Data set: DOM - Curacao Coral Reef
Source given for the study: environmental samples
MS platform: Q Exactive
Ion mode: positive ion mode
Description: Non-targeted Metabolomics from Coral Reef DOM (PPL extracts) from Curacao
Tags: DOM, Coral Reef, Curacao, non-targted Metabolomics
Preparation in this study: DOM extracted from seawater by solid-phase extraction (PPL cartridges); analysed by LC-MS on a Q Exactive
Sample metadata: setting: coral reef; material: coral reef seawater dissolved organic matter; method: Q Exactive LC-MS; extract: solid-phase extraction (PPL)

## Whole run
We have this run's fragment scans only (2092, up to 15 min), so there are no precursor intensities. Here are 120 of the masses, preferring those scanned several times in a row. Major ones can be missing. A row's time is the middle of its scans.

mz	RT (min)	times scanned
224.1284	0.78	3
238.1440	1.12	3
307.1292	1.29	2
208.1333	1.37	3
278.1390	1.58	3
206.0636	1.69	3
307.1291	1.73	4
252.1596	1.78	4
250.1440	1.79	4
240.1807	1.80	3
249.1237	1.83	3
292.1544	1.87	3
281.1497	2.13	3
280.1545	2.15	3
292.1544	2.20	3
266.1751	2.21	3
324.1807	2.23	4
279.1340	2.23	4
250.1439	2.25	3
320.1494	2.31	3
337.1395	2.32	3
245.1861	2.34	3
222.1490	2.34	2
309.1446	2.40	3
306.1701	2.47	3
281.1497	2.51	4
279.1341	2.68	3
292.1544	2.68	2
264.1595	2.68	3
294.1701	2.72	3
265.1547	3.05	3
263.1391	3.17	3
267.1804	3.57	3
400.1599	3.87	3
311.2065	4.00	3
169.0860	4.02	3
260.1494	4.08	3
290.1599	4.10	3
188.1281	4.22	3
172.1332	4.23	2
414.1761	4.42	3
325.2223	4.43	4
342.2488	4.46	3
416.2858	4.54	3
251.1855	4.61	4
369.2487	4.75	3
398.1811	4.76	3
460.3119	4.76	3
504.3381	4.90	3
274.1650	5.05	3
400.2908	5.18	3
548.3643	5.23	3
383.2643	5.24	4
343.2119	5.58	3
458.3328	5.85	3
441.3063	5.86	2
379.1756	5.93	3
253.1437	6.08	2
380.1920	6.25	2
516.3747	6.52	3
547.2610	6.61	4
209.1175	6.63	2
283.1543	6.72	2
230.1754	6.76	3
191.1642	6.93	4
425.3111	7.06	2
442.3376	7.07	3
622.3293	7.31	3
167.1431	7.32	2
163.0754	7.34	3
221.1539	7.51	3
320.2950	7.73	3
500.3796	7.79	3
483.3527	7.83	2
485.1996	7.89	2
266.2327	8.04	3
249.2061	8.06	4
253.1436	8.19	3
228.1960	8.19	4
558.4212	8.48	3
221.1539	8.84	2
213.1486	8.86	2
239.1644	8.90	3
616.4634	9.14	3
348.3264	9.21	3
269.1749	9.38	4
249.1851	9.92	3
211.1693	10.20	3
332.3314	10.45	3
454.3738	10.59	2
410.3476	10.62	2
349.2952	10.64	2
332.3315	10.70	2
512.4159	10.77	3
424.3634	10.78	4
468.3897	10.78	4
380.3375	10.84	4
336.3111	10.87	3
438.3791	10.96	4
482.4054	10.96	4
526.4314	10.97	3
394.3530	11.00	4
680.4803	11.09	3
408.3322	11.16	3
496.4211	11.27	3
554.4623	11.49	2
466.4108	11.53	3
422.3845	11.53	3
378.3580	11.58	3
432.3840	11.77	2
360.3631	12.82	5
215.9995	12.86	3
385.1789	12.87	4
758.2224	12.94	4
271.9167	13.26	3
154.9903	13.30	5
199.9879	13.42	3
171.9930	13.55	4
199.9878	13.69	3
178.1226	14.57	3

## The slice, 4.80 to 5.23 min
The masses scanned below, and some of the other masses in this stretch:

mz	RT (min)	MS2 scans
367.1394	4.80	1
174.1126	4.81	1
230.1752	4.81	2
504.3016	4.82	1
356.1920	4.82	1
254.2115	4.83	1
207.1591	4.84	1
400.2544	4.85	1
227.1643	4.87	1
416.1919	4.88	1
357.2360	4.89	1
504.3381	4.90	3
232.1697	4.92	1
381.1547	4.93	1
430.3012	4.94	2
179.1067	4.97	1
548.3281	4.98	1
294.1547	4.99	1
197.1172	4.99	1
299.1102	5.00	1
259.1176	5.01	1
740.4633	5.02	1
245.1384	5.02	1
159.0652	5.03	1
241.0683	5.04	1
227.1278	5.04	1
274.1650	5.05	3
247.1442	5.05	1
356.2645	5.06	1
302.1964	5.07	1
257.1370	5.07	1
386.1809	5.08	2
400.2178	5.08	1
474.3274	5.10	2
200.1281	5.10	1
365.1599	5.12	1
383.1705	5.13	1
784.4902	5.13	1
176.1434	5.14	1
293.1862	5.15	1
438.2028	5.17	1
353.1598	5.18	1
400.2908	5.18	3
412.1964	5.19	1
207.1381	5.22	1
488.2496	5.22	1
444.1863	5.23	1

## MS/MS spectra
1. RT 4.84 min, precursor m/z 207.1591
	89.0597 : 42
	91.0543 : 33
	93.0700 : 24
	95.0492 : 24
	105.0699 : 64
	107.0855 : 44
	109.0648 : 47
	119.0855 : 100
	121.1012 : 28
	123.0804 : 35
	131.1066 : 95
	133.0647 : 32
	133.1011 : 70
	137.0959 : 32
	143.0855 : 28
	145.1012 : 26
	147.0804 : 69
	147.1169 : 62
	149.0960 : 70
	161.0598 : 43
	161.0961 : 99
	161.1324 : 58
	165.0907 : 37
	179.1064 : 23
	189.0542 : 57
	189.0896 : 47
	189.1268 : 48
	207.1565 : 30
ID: Composition C10H23O4+; not identified further. May be an in-source fragment.

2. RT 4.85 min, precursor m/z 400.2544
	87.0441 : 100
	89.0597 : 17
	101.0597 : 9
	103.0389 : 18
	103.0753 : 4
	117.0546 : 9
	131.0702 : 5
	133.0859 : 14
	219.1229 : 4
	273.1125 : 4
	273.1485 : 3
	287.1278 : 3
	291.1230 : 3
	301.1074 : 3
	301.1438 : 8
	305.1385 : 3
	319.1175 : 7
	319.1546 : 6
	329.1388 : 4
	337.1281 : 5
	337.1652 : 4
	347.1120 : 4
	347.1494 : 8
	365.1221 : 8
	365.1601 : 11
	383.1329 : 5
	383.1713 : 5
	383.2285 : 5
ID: Ion C17H38NO9+, likely [M+NH4]+ of C17H34O9; structure open.
Peak assignments:
87.0441: C4H7O2+
89.0597: C4H9O2+
101.0597: C5H9O2+
103.0389: C4H7O3+
117.0546: C5H9O3+
131.0702: C6H11O3+
133.0859: C6H13O3+
219.1229: C10H19O5+
383.2285: C17H35O9+ loss of NH3

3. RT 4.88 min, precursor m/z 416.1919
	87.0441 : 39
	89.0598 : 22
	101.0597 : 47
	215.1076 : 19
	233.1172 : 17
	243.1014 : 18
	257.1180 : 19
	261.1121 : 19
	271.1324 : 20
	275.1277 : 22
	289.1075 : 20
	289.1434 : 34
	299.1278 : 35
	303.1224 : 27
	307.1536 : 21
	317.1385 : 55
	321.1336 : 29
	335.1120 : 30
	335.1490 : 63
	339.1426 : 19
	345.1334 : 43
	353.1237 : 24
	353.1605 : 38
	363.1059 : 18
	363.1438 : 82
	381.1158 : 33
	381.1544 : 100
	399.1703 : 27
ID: Ion C19H30NO9+, likely [M+NH4]+ of C19H26O9; structure open.
Peak assignments:
87.0441: C4H7O2+
89.0598: C4H9O2+
101.0597: C5H9O2+
233.1172: C14H17O3+ loss of C5H13NO6
257.1180: C16H17O3+
271.1324: C17H19O3+
275.1277: C16H19O4+
289.1075: C16H17O5+
289.1434: C17H21O4+
299.1278: C18H19O4+
303.1224: C17H19O5+
307.1536: C17H23O5+ loss of C2H7NO4
317.1385: C18H21O5+
321.1336: C17H21O6+
335.1120: C17H19O7+
335.1490: C18H23O6+
339.1426: C17H23O7+ loss of C2H7NO2
345.1334: C19H21O6+
353.1237: C17H21O8+
353.1605: C18H25O7+ loss of CH5NO2
363.1438: C19H23O7+ loss of 2 H2O + NH3
381.1544: C19H25O8+ loss of H2O + NH3

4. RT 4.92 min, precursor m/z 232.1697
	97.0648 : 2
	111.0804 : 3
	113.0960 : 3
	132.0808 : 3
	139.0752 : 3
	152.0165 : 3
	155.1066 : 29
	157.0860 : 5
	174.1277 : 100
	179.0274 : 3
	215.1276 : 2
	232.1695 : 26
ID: Ion C15H22NO+, likely [M+H]+ of C15H21NO; structure open.
Peak assignments:
174.1277: C12H16N+ loss of C3H6O
232.1695: C15H22NO+ precursor

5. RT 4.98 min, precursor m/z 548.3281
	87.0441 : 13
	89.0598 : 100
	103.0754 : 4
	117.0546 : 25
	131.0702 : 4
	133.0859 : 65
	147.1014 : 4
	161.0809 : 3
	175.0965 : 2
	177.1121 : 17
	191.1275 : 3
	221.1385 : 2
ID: Ion C23H50NO13+, likely [M+NH4]+ of C23H46O13; structure open.
Candidates for C23H46O13 [M+NH4]+, with the chance of each:
O=C(O)CCOCCOCCOCCOCCOCCOCCOCCOCCOCCOCCO: 20%
COC(=O)COCCOCCOCCOCCOCCOCCOCCOCCOCCOCCO: 12%
O=COCCOCCOCCOCCOCCOCCOCCOCCOCCOCCOCCO (in silico): 11%
something else: 57%
Peak assignments:
87.0441: C4H7O2+
89.0598: C4H9O2+
103.0754: C5H11O2+
117.0546: C5H9O3+
133.0859: C6H13O3+
147.1014: C7H15O3+
177.1121: C8H17O4+

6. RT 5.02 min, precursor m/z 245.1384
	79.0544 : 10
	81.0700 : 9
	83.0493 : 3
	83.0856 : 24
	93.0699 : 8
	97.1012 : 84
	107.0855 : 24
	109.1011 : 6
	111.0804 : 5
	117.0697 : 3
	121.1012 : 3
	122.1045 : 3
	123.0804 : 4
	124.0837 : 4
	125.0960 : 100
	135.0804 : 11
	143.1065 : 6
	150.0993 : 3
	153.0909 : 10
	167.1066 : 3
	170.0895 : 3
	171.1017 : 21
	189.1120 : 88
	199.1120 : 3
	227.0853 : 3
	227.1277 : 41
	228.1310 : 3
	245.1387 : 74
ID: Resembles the [M+H]+ spectrum of Diethyl 2-methyl-3-oxosuccinate (CCOC(=O)C(=O)C(C)C(=O)OCC, m/z 203.0914); the precursor differs by +C3H6. That gives C12H20O5 ([M+H]+). The scaffold is a hypothesis.
Peak assignments:
79.0544: C6H7+ loss of C6H14O5
81.0700: C6H9+ loss of C6H12O5
83.0856: C6H11+ loss of C6H10O5
93.0699: C7H9+ loss of C5H12O5
97.1012: C7H13+ loss of C5H8O5
107.0855: C8H11+ loss of C4H10O5
109.1011: C8H13+ loss of C4H8O5
111.0804: C7H11O+ loss of C5H10O4
121.1012: C9H13+ loss of C3H8O5
125.0960: C8H13O+ loss of C4H8O4
135.0804: C9H11O+
153.0909: C9H13O2+ loss of C3H8O3
171.1017: C9H15O3+ loss of C3H6O2
189.1120: C9H17O4+ loss of C3H4O
245.1387: C12H21O5+ precursor

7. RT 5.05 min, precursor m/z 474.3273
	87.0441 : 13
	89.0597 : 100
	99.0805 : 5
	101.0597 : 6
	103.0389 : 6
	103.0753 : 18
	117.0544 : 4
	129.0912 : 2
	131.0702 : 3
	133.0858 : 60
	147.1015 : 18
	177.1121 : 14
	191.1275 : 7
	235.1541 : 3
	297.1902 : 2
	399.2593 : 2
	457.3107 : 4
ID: Ion C21H48NO10+, likely [M+NH4]+ of C21H44O10; structure open.
Candidates for C21H44O10 [M+NH4]+, with the chance of each:
CCOCCOCCOCCOCCOCCOCCOCCOCCOCCOC: 12%
something else: 88%
Peak assignments:
87.0441: C4H7O2+
89.0597: C4H9O2+
99.0805: C6H11O+
101.0597: C5H9O2+
103.0389: C4H7O3+
103.0753: C5H11O2+
133.0858: C6H13O3+
147.1015: C7H15O3+
177.1121: C8H17O4+
191.1275: C9H19O4+

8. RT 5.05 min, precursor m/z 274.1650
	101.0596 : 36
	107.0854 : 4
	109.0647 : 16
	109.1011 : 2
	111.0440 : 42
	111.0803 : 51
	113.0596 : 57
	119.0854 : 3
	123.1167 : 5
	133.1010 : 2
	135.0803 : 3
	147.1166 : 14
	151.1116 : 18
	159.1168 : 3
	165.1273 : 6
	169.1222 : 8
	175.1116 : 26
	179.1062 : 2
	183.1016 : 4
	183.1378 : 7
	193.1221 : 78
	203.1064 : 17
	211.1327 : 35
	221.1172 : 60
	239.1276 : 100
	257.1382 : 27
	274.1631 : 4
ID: Composition C13H24NO5+; not identified further.
Peak assignments:
101.0596: C5H9O2+ loss of C8H15NO3
109.0647: C7H9O+ loss of C6H15NO4
111.0440: C6H7O2+ loss of C7H17NO3
111.0803: C7H11O+ loss of C6H13NO4
113.0596: C6H9O2+ loss of C7H15NO3
123.1167: C9H15+ loss of C4H9NO5
147.1166: C11H15+
151.1116: C10H15O+ loss of C3H9NO4
165.1273: C11H17O+ loss of C2H7NO4
169.1222: C10H17O2+ loss of C3H7NO3
175.1116: C12H15O+
183.1016: C10H15O3+ loss of C3H9NO2
183.1378: C11H19O2+ loss of C2H5NO3
193.1221: C12H17O2+
203.1064: C13H15O2+
211.1327: C12H19O3+ loss of CH5NO2
221.1172: C13H17O3+ loss of 2 H2O + NH3
239.1276: C13H19O4+ loss of H2O + NH3
257.1382: C13H21O5+ loss of NH3
274.1631: C13H24NO5+ precursor

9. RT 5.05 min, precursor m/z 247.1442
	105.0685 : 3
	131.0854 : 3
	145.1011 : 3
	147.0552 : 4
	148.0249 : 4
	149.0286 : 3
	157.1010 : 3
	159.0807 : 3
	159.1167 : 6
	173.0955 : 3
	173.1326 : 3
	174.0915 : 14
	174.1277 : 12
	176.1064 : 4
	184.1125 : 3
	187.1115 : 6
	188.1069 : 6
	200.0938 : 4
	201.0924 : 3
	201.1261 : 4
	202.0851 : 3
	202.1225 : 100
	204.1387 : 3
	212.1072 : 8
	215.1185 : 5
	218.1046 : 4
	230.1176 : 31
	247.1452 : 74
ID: Composition C14H19N2O2+; not identified further.
Peak assignments:
147.0552: C8H7N2O+ loss of C6H12O
159.1167: C12H15+ loss of C2H4N2O2
174.0915: C11H12NO+ loss of C3H7NO
174.1277: C12H16N+ loss of C2H3NO2
176.1064: C11H14NO+ loss of C3H5NO
187.1115: C13H15O+ loss of CH4N2O
188.1069: C12H14NO+ loss of C2H5NO
202.1225: C13H16NO+ loss of CH3NO
212.1072: C14H14NO+ loss of H2O + NH3
215.1185: C13H15N2O+ loss of CH4O
230.1176: C14H16NO2+ loss of NH3
247.1452: C14H19N2O2+ precursor

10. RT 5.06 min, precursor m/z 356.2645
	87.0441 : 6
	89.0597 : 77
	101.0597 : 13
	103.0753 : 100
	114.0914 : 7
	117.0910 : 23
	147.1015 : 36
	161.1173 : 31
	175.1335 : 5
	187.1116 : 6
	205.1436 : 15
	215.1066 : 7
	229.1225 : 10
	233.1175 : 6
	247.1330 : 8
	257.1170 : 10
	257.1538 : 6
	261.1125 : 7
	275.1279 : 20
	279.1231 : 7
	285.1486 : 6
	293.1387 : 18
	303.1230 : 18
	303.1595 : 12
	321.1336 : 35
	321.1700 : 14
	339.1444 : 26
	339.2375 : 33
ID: Ion C16H38NO7+, likely [M+NH4]+ of C16H34O7; structure open.
Peak assignments:
87.0441: C4H7O2+
89.0597: C4H9O2+
101.0597: C5H9O2+
103.0753: C5H11O2+
117.0910: C6H13O2+
147.1015: C7H15O3+
161.1173: C8H17O3+
175.1335: C9H19O3+
187.1116: C13H15O+
339.2375: C16H35O7+ loss of NH3

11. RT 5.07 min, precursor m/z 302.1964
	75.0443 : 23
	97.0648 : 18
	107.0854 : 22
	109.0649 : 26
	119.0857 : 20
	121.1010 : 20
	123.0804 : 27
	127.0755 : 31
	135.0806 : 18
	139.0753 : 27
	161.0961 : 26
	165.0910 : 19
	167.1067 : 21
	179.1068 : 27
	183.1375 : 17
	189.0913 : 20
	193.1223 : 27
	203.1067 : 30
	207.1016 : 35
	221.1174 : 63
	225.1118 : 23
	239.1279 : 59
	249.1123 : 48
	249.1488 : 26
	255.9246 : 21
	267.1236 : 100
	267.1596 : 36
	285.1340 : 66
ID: Ion formula probably C15H28NO5+. A better scan would help confirm this.
Peak assignments:
75.0443: C3H7O2+
97.0648: C6H9O+
107.0854: C8H11+ loss of C7H17NO5
109.0649: C7H9O+ loss of C8H19NO4
119.0857: C9H11+
121.1010: C9H13+ loss of C6H15NO5
123.0804: C8H11O+ loss of C7H17NO4
127.0755: C7H11O2+ loss of C8H17NO3
135.0806: C9H11O+
139.0753: C8H11O2+ loss of C7H17NO3
161.0961: C11H13O+
165.0910: C10H13O2+
167.1067: C10H15O2+ loss of C5H13NO3
183.1375: C11H19O2+ loss of C4H9NO3
189.0913: C12H13O2+
193.1223: C12H17O2+
203.1067: C13H15O2+
207.1016: C12H15O3+
221.1174: C13H17O3+
225.1118: C12H17O4+
239.1279: C13H19O4+
249.1488: C15H21O3+ loss of 2 H2O + NH3
267.1596: C15H23O4+ loss of H2O + NH3

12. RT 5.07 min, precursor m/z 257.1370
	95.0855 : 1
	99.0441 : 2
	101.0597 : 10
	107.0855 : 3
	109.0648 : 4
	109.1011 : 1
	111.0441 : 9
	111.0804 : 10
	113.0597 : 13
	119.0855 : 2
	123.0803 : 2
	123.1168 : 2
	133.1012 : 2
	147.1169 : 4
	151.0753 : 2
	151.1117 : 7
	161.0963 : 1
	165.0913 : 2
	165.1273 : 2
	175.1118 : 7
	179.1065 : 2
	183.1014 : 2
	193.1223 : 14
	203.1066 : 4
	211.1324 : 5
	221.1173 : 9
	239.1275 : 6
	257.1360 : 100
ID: Losses from the precursor: CH2O2 to 211.1324. Small ions: 165.1273 C11H17O+, 165.0913 C10H13O2+, 151.1117 C10H15O+, 151.0753 C9H11O2+, 147.1169 C11H15+, 133.1012 C10H13+, 123.1168 C9H15+, 123.0803 C8H11O+, 119.0855 C9H11+, 113.0597 C6H9O2+, 111.0804 C7H11O+, 111.0441 C6H7O2+, 109.1011 C8H13+, 109.0648 C7H9O+, 107.0855 C8H11+, 101.0597 C5H9O2+, 99.0441 C5H7O2+, 95.0855 C7H11+.

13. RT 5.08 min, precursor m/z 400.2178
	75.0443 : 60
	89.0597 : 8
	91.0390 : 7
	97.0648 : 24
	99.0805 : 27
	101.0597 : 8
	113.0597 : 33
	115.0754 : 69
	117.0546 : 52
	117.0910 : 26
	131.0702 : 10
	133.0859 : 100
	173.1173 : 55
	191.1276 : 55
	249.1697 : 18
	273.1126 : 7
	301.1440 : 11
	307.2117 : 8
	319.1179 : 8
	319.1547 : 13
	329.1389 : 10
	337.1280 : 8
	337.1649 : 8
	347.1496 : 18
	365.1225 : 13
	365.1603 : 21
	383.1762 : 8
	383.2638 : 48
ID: Tentatively O=C(O)CCOCCOCCOCCOCCOCCOCCC(=O)O or a related isomer (C16H30O10, [M+NH4]+).
Candidates for C16H30O10 [M+NH4]+, with the chance of each:
O=C(O)CCOCCOCCOCCOCCOCCOCCC(=O)O: 27%
COC(=O)COCCOCCOCCOCCOCCOCC(=O)OC: 4%
something else: 69%
Peak assignments:
75.0443: C3H7O2+
89.0597: C4H9O2+
91.0390: C3H7O3+
97.0648: C6H9O+
99.0805: C6H11O+
101.0597: C5H9O2+
113.0597: C6H9O2+
115.0754: C6H11O2+
117.0546: C5H9O3+
117.0910: C6H13O2+
131.0702: C6H11O3+
133.0859: C6H13O3+
173.1173: C9H17O3+
191.1276: C9H19O4+
249.1697: C12H25O5+ loss of C4H9NO5
307.2117: C15H31O6+ loss of CH3NO4

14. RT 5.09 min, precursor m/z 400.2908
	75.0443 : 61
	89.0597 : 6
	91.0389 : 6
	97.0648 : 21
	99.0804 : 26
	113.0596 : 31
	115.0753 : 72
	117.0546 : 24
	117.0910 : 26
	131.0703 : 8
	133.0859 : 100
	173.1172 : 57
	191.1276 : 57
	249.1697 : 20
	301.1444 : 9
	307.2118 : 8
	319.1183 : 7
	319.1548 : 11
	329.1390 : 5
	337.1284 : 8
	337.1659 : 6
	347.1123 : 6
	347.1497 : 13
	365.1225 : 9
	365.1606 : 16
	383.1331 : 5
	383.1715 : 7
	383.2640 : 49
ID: Tentatively CC(O)COC(C)COCC(COCC(C)OC(C)CO)OCC(C)O or a related isomer (C18H38O8, [M+NH4]+).
Peak assignments:
75.0443: C3H7O2+
89.0597: C4H9O2+
91.0389: C3H7O3+
97.0648: C6H9O+
99.0804: C6H11O+
113.0596: C6H9O2+
115.0753: C6H11O2+
117.0546: C5H9O3+
117.0910: C6H13O2+
131.0703: C6H11O3+
133.0859: C6H13O3+
173.1172: C9H17O3+
191.1276: C9H19O4+
307.2118: C15H31O6+
383.2640: C18H39O8+ loss of NH3

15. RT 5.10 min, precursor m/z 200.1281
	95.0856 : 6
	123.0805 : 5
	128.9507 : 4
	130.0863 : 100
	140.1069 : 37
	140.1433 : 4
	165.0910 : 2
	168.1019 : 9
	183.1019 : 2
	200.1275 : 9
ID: Ion C10H18NO3+, likely [M+H]+ of C10H17NO3; structure open.
Candidates for C10H17NO3 [M+H]+, with the chance of each:
1-(butanoylamino)cyclopentane-1-carboxylic acid, CCCC(=O)NC1(C(=O)O)CCCC1: 42%
something else: 58%
Peak assignments:
95.0856: C7H11+ loss of C3H7NO3
123.0805: C8H11O+ loss of C2H7NO2
130.0863: C6H12NO2+ loss of C4H6O
140.1069: C8H14NO+ loss of C2H4O2
168.1019: C9H14NO2+ loss of CH4O
200.1275: C10H18NO3+ precursor

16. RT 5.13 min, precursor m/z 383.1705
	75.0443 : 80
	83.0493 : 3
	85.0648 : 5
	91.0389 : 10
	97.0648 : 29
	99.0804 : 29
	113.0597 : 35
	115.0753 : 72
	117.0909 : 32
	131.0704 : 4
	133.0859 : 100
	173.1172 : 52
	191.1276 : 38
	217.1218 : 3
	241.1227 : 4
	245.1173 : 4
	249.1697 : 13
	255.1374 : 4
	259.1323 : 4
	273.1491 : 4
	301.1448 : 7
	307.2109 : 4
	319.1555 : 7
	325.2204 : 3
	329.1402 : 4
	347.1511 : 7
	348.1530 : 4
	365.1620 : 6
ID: Ion formula probably C19H27O8+.
Peak assignments:
75.0443: C3H7O2+
85.0648: C5H9O+
91.0389: C3H7O3+
97.0648: C6H9O+
99.0804: C6H11O+
113.0597: C6H9O2+
115.0753: C6H11O2+
117.0909: C6H13O2+
131.0704: C6H11O3+
133.0859: C6H13O3+
173.1172: C9H17O3+
191.1276: C9H19O4+ loss of C10H8O4
259.1323: C16H19O3+ loss of C3H8O5
273.1491: C17H21O3+ loss of C2H6O5

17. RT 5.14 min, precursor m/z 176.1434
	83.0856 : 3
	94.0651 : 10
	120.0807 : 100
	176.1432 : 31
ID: Composition C12H18N+; not identified further.
Peak assignments:
94.0651: C6H8N+ loss of C6H10
120.0807: C8H10N+ loss of C4H8
176.1432: C12H18N+ precursor

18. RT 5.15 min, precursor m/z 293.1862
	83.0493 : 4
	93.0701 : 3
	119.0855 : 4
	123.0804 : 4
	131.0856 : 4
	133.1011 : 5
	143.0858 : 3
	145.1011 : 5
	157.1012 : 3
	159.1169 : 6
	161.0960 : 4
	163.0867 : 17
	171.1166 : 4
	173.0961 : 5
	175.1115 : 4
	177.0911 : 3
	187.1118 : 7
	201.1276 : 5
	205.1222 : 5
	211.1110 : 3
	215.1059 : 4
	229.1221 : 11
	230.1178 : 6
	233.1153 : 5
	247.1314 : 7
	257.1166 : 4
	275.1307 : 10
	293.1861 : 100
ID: Ion formula probably C16H25N2O3+.
Peak assignments:
83.0493: C5H7O+
93.0701: C7H9+
119.0855: C9H11+ loss of C7H14N2O3
123.0804: C8H11O+ loss of C8H14N2O2
131.0856: C10H11+ loss of C6H14N2O3
133.1011: C10H13+ loss of C6H12N2O3
143.0858: C11H11+ loss of C5H14N2O3
145.1011: C11H13+ loss of C5H12N2O3
157.1012: C12H13+ loss of C4H12N2O3
159.1169: C12H15+ loss of C4H10N2O3
161.0960: C11H13O+ loss of C5H12N2O2
163.0867: C9H11N2O+ loss of C7H14O2
171.1166: C13H15+ loss of C3H10N2O3
173.0961: C12H13O+ loss of C4H12N2O2
175.1115: C12H15O+ loss of C4H10N2O2
177.0911: C11H13O2+ loss of C5H12N2O
187.1118: C13H15O+ loss of C3H10N2O2
201.1276: C14H17O+ loss of C2H8N2O2
205.1222: C13H17O2+ loss of C3H8N2O
211.1110: C15H15O+
215.1059: C14H15O2+
229.1221: C15H17O2+
230.1178: C14H16NO2+
293.1861: C16H25N2O3+ precursor

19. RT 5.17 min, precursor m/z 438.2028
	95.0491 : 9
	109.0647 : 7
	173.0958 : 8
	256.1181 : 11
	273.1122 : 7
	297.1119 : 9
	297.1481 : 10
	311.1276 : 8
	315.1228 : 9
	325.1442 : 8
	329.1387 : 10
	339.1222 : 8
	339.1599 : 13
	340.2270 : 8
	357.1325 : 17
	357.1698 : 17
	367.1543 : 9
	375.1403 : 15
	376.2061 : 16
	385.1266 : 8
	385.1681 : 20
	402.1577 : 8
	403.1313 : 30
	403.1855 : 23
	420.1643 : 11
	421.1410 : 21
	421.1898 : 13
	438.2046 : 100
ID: Small ions: 109.0647 C7H9O+, 95.0491 C6H7O+.

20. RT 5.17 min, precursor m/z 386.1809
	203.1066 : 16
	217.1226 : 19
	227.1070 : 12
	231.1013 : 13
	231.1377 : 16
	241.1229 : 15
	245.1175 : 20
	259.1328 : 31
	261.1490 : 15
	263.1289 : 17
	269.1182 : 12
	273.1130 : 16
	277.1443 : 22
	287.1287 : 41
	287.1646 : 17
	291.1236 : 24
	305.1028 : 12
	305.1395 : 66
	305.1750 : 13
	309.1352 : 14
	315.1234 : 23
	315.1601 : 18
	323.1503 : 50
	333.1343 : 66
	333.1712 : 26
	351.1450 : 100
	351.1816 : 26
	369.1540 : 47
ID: Ion C18H28NO8+, likely [M+NH4]+ of C18H24O8; structure open.

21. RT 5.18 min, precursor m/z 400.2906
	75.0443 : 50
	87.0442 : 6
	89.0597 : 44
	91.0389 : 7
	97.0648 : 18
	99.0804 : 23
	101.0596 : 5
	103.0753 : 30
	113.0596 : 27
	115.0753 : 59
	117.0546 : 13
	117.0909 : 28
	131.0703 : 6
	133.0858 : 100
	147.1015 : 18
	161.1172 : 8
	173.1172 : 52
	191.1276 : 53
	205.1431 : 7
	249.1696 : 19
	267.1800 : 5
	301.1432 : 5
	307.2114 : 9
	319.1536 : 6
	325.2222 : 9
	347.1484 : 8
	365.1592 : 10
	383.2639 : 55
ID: Ion C18H42NO8+, likely [M+NH4]+ of C18H38O8; structure open.
Peak assignments:
75.0443: C3H7O2+
87.0442: C4H7O2+
89.0597: C4H9O2+
91.0389: C3H7O3+
97.0648: C6H9O+
99.0804: C6H11O+
101.0596: C5H9O2+
103.0753: C5H11O2+
113.0596: C6H9O2+
115.0753: C6H11O2+
117.0546: C5H9O3+
117.0909: C6H13O2+
131.0703: C6H11O3+
133.0858: C6H13O3+
147.1015: C7H15O3+
161.1172: C8H17O3+
173.1172: C9H17O3+
191.1276: C9H19O4+
205.1431: C10H21O4+
267.1800: C12H27O6+ loss of C6H15NO2
307.2114: C15H31O6+
325.2222: C15H33O7+ loss of C3H9NO
383.2639: C18H39O8+ loss of NH3

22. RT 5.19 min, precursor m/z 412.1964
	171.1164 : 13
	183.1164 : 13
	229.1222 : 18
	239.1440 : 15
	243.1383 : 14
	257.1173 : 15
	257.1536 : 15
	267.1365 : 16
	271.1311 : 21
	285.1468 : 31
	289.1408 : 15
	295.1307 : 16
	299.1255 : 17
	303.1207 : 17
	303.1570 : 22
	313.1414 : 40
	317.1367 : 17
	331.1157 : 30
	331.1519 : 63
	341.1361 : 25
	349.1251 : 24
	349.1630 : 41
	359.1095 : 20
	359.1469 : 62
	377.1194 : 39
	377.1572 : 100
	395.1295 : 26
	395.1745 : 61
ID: Composition C20H30NO8+; not identified further. A better scan would help confirm this.

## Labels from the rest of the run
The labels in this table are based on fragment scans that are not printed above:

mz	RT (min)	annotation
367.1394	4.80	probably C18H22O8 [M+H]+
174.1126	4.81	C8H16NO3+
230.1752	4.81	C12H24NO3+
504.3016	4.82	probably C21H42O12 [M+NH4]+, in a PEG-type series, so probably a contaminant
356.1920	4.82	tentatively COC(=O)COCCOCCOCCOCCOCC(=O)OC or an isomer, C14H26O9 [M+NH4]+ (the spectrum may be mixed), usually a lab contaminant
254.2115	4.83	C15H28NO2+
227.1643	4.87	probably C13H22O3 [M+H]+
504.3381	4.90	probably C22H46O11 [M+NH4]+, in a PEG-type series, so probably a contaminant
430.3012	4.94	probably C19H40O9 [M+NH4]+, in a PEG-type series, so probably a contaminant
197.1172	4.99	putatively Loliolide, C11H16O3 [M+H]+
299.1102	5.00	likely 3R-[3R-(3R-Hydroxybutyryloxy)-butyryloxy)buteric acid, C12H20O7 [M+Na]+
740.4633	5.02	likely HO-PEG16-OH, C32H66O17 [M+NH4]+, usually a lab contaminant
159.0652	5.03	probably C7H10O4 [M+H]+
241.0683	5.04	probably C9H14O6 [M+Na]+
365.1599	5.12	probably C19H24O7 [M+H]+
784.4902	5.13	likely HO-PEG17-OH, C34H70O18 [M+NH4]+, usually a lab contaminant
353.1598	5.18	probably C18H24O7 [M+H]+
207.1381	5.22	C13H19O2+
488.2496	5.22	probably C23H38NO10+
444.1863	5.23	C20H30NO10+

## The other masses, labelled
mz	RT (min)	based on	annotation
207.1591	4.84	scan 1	probably C10H23O4+
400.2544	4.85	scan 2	probably C17H34O9 [M+NH4]+
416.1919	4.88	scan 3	probably C19H26O9 [M+NH4]+
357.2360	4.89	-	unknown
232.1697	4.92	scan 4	probably C15H21NO [M+H]+
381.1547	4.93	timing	probably [M+H-H2O]+ of the molecule that gives 416.1919 (C19H26O9)
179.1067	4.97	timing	probably [M+H-H2O]+ of the molecule that gives 197.1172 (putatively Loliolide)
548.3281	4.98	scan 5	probably C23H46O13 [M+NH4]+, in a PEG-type series, so probably a contaminant
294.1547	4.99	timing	probably [M+NH4]+ of the molecule that gives 299.1102 (C12H20O7)
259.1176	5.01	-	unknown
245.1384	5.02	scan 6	probably C12H20O5 [M+H]+
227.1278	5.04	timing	probably [M+H-H2O]+ of the molecule that gives 245.1384 (C12H20O5)
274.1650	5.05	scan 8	C13H24NO5+
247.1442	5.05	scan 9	C14H19N2O2+
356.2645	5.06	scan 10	probably C16H34O7 [M+NH4]+, in a PEG-type series, so probably a contaminant
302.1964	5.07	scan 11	tentatively C15H28NO5+
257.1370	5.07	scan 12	unknown
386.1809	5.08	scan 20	probably C18H24O8 [M+NH4]+
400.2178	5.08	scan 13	tentatively O=C(O)CCOCCOCCOCCOCCOCCOCCC(=O)O or an isomer, C16H30O10 [M+NH4]+, usually a lab contaminant
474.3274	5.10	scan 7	probably C21H44O10 [M+NH4]+, in a PEG-type series, so probably a contaminant
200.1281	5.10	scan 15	probably C10H17NO3 [M+H]+
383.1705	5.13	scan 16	tentatively C19H27O8+
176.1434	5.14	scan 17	C12H18N+
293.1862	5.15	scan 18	tentatively C16H25N2O3+
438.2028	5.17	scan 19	unknown
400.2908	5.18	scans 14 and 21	tentatively CC(O)COC(C)COCC(COCC(C)OC(C)CO)OCC(C)O or an isomer, C18H38O8 [M+NH4]+, usually a lab contaminant
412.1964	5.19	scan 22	probably C20H30NO8+

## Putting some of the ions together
- At 4.88 min, 2 masses probably come from one molecule, C19H26O9: 416.1919 [M+NH4]+ and 381.1547 [M+H-H2O]+.
- At 4.99 min, 2 masses probably come from one molecule, putatively Loliolide (C11H16O3): 197.1172 [M+H]+ and 179.1067 [M+H-H2O]+.
- At 5.00 min, 2 masses probably come from one molecule, likely 3R-[3R-(3R-Hydroxybutyryloxy)-butyryloxy)buteric acid (C12H20O7): 299.1102 [M+Na]+ and 294.1547 [M+NH4]+.
- At 5.02 min, 2 masses probably come from one molecule, C12H20O5: 245.1384 [M+H]+ and 227.1278 [M+H-H2O]+.